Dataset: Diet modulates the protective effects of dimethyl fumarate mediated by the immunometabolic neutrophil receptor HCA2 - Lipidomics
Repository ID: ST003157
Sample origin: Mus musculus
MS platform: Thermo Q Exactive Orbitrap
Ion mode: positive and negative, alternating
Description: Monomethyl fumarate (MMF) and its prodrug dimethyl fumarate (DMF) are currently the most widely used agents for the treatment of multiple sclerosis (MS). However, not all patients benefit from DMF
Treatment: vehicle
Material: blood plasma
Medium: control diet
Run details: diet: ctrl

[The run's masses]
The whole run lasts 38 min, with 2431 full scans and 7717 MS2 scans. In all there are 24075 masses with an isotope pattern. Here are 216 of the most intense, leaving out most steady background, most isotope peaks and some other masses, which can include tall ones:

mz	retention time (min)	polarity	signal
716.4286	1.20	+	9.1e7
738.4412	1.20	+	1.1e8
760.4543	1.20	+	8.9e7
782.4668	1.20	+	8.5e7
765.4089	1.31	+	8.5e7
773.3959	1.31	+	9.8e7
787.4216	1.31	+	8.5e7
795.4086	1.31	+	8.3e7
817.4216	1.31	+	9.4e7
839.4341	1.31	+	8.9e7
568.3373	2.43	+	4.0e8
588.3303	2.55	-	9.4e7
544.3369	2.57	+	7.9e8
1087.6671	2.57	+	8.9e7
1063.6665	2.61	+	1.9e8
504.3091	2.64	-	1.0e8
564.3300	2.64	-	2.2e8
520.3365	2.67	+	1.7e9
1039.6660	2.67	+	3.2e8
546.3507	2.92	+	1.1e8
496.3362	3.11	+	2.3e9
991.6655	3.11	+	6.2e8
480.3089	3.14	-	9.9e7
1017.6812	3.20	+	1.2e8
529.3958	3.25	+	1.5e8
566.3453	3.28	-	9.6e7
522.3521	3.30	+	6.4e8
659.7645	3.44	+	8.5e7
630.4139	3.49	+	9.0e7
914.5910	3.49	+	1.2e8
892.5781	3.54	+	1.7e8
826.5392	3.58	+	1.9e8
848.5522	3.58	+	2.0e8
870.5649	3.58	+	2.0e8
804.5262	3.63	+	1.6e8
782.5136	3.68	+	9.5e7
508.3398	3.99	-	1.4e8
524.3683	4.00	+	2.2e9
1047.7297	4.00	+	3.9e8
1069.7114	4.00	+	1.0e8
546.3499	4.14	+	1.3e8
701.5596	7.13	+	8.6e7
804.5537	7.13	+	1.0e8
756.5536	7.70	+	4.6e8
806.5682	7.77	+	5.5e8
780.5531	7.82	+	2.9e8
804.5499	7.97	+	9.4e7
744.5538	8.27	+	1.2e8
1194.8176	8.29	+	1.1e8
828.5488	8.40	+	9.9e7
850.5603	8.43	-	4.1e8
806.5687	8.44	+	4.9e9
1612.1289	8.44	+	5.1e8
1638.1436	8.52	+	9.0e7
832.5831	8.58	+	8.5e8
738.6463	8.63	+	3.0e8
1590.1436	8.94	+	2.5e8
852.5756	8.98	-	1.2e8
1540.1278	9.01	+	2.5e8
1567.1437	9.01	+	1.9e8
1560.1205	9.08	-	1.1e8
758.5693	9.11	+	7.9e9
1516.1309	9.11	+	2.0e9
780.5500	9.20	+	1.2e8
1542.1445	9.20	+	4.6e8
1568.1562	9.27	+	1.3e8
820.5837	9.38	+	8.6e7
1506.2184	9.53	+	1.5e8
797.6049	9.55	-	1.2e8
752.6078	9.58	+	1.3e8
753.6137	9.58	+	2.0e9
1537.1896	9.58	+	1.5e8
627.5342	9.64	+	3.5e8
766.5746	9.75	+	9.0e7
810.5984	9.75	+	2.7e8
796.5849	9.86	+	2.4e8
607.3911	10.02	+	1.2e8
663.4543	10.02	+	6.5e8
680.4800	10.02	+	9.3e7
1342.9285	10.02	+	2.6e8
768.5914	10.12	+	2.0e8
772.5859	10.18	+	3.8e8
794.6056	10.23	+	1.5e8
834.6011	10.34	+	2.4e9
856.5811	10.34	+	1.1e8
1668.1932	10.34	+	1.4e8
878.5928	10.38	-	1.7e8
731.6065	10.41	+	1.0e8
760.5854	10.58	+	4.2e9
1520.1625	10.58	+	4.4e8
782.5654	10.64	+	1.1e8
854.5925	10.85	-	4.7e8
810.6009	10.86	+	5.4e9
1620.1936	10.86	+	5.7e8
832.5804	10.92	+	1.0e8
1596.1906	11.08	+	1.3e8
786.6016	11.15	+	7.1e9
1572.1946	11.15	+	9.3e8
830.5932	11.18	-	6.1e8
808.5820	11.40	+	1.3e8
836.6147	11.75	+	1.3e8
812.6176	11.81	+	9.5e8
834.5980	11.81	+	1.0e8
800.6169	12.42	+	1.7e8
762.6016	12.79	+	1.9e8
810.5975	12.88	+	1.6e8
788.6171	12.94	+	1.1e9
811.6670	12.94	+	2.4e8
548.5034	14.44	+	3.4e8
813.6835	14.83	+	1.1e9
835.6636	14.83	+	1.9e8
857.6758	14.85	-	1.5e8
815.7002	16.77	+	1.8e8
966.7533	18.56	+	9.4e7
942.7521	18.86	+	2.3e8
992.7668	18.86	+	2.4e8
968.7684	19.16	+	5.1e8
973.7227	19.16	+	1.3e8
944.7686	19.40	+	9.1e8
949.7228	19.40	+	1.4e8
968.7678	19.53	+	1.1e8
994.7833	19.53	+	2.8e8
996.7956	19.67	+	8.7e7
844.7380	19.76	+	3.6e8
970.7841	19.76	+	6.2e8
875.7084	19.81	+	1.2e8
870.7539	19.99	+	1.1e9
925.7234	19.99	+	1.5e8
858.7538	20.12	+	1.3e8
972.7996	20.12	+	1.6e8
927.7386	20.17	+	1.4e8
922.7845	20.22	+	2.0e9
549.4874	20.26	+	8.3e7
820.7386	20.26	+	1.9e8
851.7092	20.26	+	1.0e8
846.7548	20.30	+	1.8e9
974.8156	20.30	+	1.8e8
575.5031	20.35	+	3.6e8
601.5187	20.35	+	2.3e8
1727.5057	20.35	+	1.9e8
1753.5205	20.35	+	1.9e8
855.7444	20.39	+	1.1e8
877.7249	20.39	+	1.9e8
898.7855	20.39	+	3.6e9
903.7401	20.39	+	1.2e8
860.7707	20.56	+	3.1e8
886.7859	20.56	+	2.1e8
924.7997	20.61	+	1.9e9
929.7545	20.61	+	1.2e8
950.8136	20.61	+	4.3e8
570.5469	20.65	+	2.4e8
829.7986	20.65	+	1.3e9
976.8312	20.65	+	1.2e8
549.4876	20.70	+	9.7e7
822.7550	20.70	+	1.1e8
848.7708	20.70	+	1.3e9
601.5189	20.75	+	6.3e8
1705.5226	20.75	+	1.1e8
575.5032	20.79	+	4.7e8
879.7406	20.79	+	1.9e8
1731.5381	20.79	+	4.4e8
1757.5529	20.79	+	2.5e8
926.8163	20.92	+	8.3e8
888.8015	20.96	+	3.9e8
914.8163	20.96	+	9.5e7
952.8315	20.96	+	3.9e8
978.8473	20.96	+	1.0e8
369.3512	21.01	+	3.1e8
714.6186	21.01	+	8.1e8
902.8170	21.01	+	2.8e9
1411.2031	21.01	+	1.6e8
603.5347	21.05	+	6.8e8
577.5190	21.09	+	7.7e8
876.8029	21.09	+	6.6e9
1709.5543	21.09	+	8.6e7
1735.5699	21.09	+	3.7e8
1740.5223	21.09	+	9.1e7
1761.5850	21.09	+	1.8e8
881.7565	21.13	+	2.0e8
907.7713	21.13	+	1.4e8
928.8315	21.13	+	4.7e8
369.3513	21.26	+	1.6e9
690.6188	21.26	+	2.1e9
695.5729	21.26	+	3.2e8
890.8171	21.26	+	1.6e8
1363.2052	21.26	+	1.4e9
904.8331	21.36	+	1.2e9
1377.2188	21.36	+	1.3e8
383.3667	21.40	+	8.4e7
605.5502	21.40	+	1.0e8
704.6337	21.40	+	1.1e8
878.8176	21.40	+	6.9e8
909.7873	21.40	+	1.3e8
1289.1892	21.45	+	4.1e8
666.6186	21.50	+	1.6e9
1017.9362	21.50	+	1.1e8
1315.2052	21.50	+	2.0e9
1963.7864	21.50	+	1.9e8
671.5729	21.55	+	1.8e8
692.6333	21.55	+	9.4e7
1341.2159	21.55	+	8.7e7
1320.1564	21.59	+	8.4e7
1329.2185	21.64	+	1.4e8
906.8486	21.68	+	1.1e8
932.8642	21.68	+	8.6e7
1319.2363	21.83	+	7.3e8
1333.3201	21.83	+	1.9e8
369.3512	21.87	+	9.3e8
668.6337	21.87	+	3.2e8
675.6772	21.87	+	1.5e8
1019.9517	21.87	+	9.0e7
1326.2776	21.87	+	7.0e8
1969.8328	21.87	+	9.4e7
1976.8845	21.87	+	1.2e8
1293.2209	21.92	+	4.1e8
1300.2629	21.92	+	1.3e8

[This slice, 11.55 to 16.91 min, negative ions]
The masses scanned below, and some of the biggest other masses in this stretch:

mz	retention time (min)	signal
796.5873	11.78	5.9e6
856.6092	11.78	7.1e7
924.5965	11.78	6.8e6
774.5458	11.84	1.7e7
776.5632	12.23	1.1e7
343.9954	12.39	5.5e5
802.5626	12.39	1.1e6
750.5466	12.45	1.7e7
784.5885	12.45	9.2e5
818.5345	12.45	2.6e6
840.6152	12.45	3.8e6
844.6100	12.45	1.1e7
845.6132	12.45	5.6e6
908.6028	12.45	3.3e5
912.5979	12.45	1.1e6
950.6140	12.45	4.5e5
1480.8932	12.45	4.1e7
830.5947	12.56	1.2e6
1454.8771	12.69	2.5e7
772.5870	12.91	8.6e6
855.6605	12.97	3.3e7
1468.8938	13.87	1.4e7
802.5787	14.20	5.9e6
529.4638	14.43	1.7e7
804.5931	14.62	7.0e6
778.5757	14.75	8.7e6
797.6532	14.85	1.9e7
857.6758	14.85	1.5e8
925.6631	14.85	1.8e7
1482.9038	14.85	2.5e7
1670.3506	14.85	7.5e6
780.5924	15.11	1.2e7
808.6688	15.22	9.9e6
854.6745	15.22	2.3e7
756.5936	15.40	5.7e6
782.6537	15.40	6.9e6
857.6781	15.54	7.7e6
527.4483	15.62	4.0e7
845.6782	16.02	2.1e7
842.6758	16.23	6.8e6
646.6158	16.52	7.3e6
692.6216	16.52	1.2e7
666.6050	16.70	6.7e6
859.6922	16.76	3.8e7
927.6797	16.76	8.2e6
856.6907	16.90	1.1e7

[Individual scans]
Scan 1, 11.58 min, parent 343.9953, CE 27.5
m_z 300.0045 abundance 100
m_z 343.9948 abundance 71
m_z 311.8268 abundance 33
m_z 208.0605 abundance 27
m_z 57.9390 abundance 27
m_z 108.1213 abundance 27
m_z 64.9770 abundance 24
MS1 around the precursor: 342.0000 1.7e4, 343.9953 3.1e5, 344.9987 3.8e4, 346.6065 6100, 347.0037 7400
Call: Likely inorganic or metal-containing ion. A better scan would help confirm this. (p = 0.78)

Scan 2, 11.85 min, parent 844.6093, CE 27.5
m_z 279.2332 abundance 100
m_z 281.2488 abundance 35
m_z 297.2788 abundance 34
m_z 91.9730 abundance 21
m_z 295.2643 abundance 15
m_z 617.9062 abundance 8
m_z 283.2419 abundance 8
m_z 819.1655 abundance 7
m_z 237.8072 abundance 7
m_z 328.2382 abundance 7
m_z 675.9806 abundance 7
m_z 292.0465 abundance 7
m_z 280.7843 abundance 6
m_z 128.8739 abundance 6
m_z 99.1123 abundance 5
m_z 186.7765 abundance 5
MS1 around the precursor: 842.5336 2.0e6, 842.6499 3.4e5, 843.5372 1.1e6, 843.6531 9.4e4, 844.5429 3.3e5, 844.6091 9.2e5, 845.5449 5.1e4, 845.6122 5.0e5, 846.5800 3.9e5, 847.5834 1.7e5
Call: Fragment formulas: 281.2488 C18H33O2-, 279.2332 C18H31O2-. Ion formula probably C46H87NO10P-. (p = 0.66)

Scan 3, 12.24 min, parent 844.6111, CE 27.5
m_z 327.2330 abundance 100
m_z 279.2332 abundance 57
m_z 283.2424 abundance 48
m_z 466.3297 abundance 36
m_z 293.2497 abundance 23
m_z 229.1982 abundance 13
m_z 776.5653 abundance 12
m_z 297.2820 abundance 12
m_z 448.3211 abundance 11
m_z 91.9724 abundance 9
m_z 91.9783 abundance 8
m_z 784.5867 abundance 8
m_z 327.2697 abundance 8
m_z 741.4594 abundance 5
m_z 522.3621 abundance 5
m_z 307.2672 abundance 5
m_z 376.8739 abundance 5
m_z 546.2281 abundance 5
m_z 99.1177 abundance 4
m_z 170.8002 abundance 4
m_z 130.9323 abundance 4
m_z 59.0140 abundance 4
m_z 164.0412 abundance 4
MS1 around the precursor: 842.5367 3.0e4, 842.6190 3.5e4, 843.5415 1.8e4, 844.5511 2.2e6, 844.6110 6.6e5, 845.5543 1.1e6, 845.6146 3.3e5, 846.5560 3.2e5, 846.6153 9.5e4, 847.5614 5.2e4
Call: C46H87NO10P-; most likely C45H86NO8P as [M+HCOO]-. No structure assigned. (p = 0.88) Likely class: Glycerophospholipids. A better scan would help confirm this. The spectrum may be mixed.

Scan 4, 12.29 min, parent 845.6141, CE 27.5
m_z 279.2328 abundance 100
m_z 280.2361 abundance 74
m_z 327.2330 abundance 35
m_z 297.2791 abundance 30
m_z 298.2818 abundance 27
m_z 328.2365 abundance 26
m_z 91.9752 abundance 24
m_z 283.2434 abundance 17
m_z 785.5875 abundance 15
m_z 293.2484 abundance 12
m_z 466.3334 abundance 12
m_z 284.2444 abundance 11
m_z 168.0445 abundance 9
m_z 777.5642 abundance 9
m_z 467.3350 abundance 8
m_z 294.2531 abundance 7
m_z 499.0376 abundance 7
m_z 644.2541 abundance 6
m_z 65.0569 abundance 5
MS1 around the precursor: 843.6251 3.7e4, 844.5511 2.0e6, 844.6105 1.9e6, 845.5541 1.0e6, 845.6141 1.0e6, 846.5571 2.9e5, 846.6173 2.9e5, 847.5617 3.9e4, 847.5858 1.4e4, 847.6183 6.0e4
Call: Ion formula probably C46H87NO10P-. The spectrum may be mixed.

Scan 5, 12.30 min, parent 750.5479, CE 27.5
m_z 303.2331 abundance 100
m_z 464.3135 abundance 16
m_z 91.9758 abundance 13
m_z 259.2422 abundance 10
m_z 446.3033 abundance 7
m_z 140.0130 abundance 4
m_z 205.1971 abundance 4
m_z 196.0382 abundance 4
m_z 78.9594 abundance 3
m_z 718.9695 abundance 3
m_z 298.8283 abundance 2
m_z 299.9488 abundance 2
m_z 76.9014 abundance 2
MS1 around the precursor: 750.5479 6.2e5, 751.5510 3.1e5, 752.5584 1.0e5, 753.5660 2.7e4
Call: Peaks explained: 464.3135 C23H47NO6P-, 303.2331 C20H31O2-, 259.2422 C19H31-. C43H77NO7P-; most likely C43H78NO7P as [M-H]-. No structure assigned. (p = 0.98) Likely class: Glycerophospholipids.

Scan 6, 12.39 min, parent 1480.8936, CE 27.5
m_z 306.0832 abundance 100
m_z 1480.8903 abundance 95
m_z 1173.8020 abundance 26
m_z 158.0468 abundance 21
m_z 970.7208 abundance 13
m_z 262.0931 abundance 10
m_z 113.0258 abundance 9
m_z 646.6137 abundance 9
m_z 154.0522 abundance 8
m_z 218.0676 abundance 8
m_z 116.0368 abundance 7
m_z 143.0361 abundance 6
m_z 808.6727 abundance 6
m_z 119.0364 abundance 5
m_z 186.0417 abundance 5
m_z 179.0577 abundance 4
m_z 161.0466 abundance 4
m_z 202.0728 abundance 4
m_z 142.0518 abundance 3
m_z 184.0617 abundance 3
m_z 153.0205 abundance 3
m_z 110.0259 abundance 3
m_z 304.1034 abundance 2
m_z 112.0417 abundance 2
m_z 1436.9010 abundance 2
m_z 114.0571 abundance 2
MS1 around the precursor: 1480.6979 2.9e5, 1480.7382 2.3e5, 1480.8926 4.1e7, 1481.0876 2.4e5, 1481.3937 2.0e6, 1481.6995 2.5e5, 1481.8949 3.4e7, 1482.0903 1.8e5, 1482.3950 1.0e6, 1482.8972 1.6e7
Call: Fragment formulas: 306.0832 C11H16NO9-, 262.0931 C10H16NO7-, 158.0468 C6H8NO4-. Ion formula probably C73H130N3O27-. (p = 0.83)

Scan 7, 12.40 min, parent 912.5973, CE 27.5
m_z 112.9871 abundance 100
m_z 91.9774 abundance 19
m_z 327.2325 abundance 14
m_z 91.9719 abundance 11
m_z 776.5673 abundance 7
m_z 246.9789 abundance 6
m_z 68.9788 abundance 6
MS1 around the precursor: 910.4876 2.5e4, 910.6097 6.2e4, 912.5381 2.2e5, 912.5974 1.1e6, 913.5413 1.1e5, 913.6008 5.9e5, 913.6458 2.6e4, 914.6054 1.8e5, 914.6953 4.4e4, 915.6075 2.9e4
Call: Elutes with scan 3, and the two masses fit one molecule, C45H86NO8P, as [M+HCOO]- there and [M+HCOO+HCOONa]- here. The ion is then C47H88NNaO12P-.

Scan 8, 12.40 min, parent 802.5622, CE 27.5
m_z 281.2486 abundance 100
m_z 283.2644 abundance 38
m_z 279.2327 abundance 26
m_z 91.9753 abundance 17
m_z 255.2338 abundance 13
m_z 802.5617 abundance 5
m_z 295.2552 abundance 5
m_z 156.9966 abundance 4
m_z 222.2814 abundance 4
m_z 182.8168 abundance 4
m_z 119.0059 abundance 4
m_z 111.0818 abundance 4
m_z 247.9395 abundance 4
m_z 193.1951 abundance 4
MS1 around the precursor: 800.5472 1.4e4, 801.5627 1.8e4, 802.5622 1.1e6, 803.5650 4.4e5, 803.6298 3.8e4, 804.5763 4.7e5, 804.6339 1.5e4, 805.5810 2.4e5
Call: C43H81NO10P-; most likely C42H80NO8P as [M+HCOO]-. No structure assigned. (p = 0.78) Likely class: Glycerophospholipids.

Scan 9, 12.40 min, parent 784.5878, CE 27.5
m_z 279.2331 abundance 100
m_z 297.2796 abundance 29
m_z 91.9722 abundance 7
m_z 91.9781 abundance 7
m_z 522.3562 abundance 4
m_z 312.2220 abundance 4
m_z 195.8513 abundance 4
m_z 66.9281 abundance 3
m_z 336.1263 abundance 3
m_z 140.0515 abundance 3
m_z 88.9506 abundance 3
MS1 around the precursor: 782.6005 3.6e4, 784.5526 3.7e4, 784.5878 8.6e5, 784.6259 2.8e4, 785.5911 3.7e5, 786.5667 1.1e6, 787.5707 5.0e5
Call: Assigned product ions: 297.2796 C19H37O2-, 279.2331 C18H31O2-. C44H83NO8P-; most likely C44H84NO8P as [M-H]-. No structure assigned. (p = 0.85) Likely class: Glycerophospholipids.

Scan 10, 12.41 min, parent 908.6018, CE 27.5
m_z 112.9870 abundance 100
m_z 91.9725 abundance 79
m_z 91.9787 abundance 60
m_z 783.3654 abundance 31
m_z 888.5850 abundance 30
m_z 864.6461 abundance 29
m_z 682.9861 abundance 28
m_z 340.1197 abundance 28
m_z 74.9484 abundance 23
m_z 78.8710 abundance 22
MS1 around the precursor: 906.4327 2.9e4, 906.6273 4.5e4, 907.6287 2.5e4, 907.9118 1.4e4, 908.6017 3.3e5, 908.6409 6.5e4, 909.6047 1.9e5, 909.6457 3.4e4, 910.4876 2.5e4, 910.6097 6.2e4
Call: Ion formula probably C48H88NNaO11P-. This ion alone may not settle the call. Some main peaks are unassigned, so the spectrum may be mixed.

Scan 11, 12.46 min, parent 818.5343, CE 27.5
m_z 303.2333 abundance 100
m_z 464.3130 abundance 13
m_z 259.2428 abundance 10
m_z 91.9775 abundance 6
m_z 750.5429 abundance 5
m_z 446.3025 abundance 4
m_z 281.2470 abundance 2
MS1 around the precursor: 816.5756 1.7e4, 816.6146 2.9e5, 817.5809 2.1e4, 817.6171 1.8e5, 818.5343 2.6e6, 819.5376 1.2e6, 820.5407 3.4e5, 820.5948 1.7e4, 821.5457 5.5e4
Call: Comes out with scan 5, and the two masses fit one molecule, C43H78NO7P, as [M-H]- there and [M-H+HCOONa]- here. Probably PE O-38:5, C43H78NO7P, as [M-H+HCOONa]-. This ion alone may not settle the call. (p = 0.74)

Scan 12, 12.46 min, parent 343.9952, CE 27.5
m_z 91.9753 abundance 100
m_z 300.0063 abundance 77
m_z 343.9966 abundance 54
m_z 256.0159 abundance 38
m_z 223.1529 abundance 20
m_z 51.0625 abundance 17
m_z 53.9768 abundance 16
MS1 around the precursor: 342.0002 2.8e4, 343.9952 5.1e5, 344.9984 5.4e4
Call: Precursor loses CO2 to 300.0063. Ranked ion formulas (unconfirmed): C8H12NO10P2- 0.22. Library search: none.

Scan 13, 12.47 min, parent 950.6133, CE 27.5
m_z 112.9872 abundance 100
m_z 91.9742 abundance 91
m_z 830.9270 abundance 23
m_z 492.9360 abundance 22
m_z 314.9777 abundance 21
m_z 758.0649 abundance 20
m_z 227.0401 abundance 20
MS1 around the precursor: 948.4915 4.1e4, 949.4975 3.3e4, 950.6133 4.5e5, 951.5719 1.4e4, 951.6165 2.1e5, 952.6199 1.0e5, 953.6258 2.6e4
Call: A weak lead: PS 44:6, C50H86NO10P, [M+CH3COO]-. (p = 0.55)

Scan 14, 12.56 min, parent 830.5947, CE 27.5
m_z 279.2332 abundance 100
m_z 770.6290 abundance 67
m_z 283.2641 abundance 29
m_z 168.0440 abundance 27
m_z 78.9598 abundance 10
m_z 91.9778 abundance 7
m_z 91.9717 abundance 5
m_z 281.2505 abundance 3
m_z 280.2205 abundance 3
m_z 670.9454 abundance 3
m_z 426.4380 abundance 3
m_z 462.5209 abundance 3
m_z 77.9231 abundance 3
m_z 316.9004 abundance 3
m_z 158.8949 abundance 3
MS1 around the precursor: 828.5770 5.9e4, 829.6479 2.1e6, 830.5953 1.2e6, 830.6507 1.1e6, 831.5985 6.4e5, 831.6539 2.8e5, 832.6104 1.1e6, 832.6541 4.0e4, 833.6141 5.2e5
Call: Peaks explained: 283.2641 C18H35O2-, 279.2332 C18H31O2-, 168.0440 C4H11NO4P-, 78.9598 O3P-. Ion formula C45H85NO10P-; adduct and structure open. (p = 0.98) Likely class: Glycerophospholipids.

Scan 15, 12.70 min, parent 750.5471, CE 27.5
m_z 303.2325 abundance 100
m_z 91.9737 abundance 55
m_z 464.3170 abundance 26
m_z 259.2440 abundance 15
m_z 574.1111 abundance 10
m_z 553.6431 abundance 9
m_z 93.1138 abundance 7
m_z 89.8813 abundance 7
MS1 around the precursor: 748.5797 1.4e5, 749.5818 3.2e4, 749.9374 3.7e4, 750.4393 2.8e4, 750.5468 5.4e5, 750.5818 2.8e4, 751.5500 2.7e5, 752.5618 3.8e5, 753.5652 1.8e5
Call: This mass peaks at the same time as that of scan 11, and the two masses fit one molecule, C43H78NO7P, as [M-H+HCOONa]- there and [M-H]- here. That would make the ion C43H77NO7P-.

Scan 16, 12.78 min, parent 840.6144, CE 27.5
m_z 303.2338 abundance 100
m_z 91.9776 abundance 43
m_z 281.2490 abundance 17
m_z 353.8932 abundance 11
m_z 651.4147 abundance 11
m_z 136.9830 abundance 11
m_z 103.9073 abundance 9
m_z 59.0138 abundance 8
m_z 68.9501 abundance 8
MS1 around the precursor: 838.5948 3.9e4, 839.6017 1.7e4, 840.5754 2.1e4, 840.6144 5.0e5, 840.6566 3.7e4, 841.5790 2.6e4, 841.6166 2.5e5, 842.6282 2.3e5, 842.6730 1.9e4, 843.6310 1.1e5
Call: C47H87NO9P-; most likely C46H86NO7P as [M+HCOO]-. No structure assigned. (p = 0.92) Likely class: Glycerophospholipids. A better scan would help confirm this.

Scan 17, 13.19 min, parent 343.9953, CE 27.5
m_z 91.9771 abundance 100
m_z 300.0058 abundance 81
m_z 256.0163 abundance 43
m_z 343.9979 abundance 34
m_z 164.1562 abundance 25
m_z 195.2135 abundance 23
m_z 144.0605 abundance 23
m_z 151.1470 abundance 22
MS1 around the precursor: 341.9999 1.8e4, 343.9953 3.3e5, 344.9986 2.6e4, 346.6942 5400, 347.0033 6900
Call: Precursor loses CO2 to 300.0058. Ranked ion formulas (unconfirmed): C7H11N3O9PS- 0.11. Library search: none.

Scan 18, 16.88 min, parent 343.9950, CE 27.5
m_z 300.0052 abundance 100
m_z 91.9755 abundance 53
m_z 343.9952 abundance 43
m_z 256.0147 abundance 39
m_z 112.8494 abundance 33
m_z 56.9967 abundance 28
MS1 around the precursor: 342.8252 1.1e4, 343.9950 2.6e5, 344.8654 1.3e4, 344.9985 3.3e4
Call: Precursor loses CO2 to 300.0052. Fragments: 300.0052 C13H6ClF3NO2-, 256.0147 C12H6ClF3N-, 56.9967 F3-. Ion formula probably C14H6ClF3NO4-. (p = 0.53).
Chance of each structure for C14H7ClF3NO4 [M-H]-:
- C=C(C#CC1(C(F)(F)F)OC(=O)Nc2ccc(Cl)cc21)C(=O)O (in silico) (10%)
- none of these (90%)

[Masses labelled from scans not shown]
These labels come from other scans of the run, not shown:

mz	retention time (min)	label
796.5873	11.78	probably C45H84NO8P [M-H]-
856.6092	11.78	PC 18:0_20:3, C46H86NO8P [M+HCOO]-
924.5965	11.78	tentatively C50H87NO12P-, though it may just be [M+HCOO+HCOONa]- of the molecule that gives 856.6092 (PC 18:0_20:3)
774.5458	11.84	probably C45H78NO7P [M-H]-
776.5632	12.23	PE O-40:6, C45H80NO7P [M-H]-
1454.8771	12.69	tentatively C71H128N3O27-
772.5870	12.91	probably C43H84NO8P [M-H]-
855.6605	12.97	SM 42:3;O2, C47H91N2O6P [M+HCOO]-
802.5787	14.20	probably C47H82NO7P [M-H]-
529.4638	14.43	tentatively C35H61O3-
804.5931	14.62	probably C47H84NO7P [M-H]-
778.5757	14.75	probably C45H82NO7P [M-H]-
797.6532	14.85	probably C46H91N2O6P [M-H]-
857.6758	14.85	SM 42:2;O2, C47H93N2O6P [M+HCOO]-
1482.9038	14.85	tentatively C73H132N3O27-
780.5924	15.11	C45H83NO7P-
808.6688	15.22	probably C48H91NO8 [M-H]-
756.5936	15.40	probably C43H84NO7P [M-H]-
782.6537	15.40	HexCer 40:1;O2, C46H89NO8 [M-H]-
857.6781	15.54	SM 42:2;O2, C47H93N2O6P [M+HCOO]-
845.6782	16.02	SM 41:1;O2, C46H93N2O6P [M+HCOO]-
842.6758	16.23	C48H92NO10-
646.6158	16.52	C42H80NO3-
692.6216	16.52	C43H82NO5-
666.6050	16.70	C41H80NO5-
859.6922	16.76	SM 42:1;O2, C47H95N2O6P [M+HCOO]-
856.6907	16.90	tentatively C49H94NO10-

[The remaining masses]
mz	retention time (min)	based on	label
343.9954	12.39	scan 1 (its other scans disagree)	probably an inorganic or metal-containing ion
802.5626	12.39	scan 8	probably C42H80NO8P [M+HCOO]-
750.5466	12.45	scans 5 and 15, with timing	probably [M-H]- of the molecule that gives 818.5345 (likely PE O-38:5)
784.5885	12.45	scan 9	probably C44H84NO8P [M-H]-
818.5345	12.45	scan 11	likely PE O-38:5, C43H78NO7P [M-H+HCOONa]-
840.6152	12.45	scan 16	probably C46H86NO7P [M+HCOO]-
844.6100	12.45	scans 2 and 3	probably C45H86NO8P [M+HCOO]- (the spectrum may be mixed)
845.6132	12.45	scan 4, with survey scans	probably an isotope peak of 844.6100
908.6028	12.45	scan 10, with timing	probably [M+HCOO+HCOONa]- of the molecule that gives 840.6152 (C46H86NO7P)
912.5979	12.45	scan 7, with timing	probably [M+HCOO+HCOONa]- of the molecule that gives 844.6100 (C45H86NO8P)
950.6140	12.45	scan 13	tentatively PS 44:6, C50H86NO10P [M+CH3COO]-
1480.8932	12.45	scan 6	tentatively C73H130N3O27-
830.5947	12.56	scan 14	C45H85NO10P-
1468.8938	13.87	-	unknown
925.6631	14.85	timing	probably [M+HCOO+HCOONa]- of the molecule that gives 857.6758 (SM 42:2;O2)
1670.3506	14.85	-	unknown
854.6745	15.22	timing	probably [M+HCOO]- of the molecule that gives 808.6688 (C48H91NO8)
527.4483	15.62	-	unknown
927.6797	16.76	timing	probably [M+HCOO+HCOONa]- of the molecule that gives 859.6922 (SM 42:1;O2)

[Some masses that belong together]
- At 12.45 min, 2 masses probably come from one molecule, likely PE O-38:5 (C43H78NO7P): 818.5345 [M-H+HCOONa]- and 750.5466 [M-H]-.
- At 12.45 min, 2 masses probably come from one molecule, C45H86NO8P: 844.6100 [M+HCOO]- and 912.5979 [M+HCOO+HCOONa]-.
- At 12.45 min, 2 masses probably come from one molecule, C46H86NO7P: 840.6152 [M+HCOO]- and 908.6028 [M+HCOO+HCOONa]-.
- At 14.85 min, 2 masses probably come from one molecule, SM 42:2;O2 (C47H93N2O6P): 857.6758 [M+HCOO]- and 925.6631 [M+HCOO+HCOONa]-.
- At 15.22 min, 2 masses probably come from one molecule, C48H91NO8: 808.6688 [M-H]- and 854.6745 [M+HCOO]-.
- At 16.76 min, 2 masses probably come from one molecule, SM 42:1;O2 (C47H95N2O6P): 859.6922 [M+HCOO]- and 927.6797 [M+HCOO+HCOONa]-.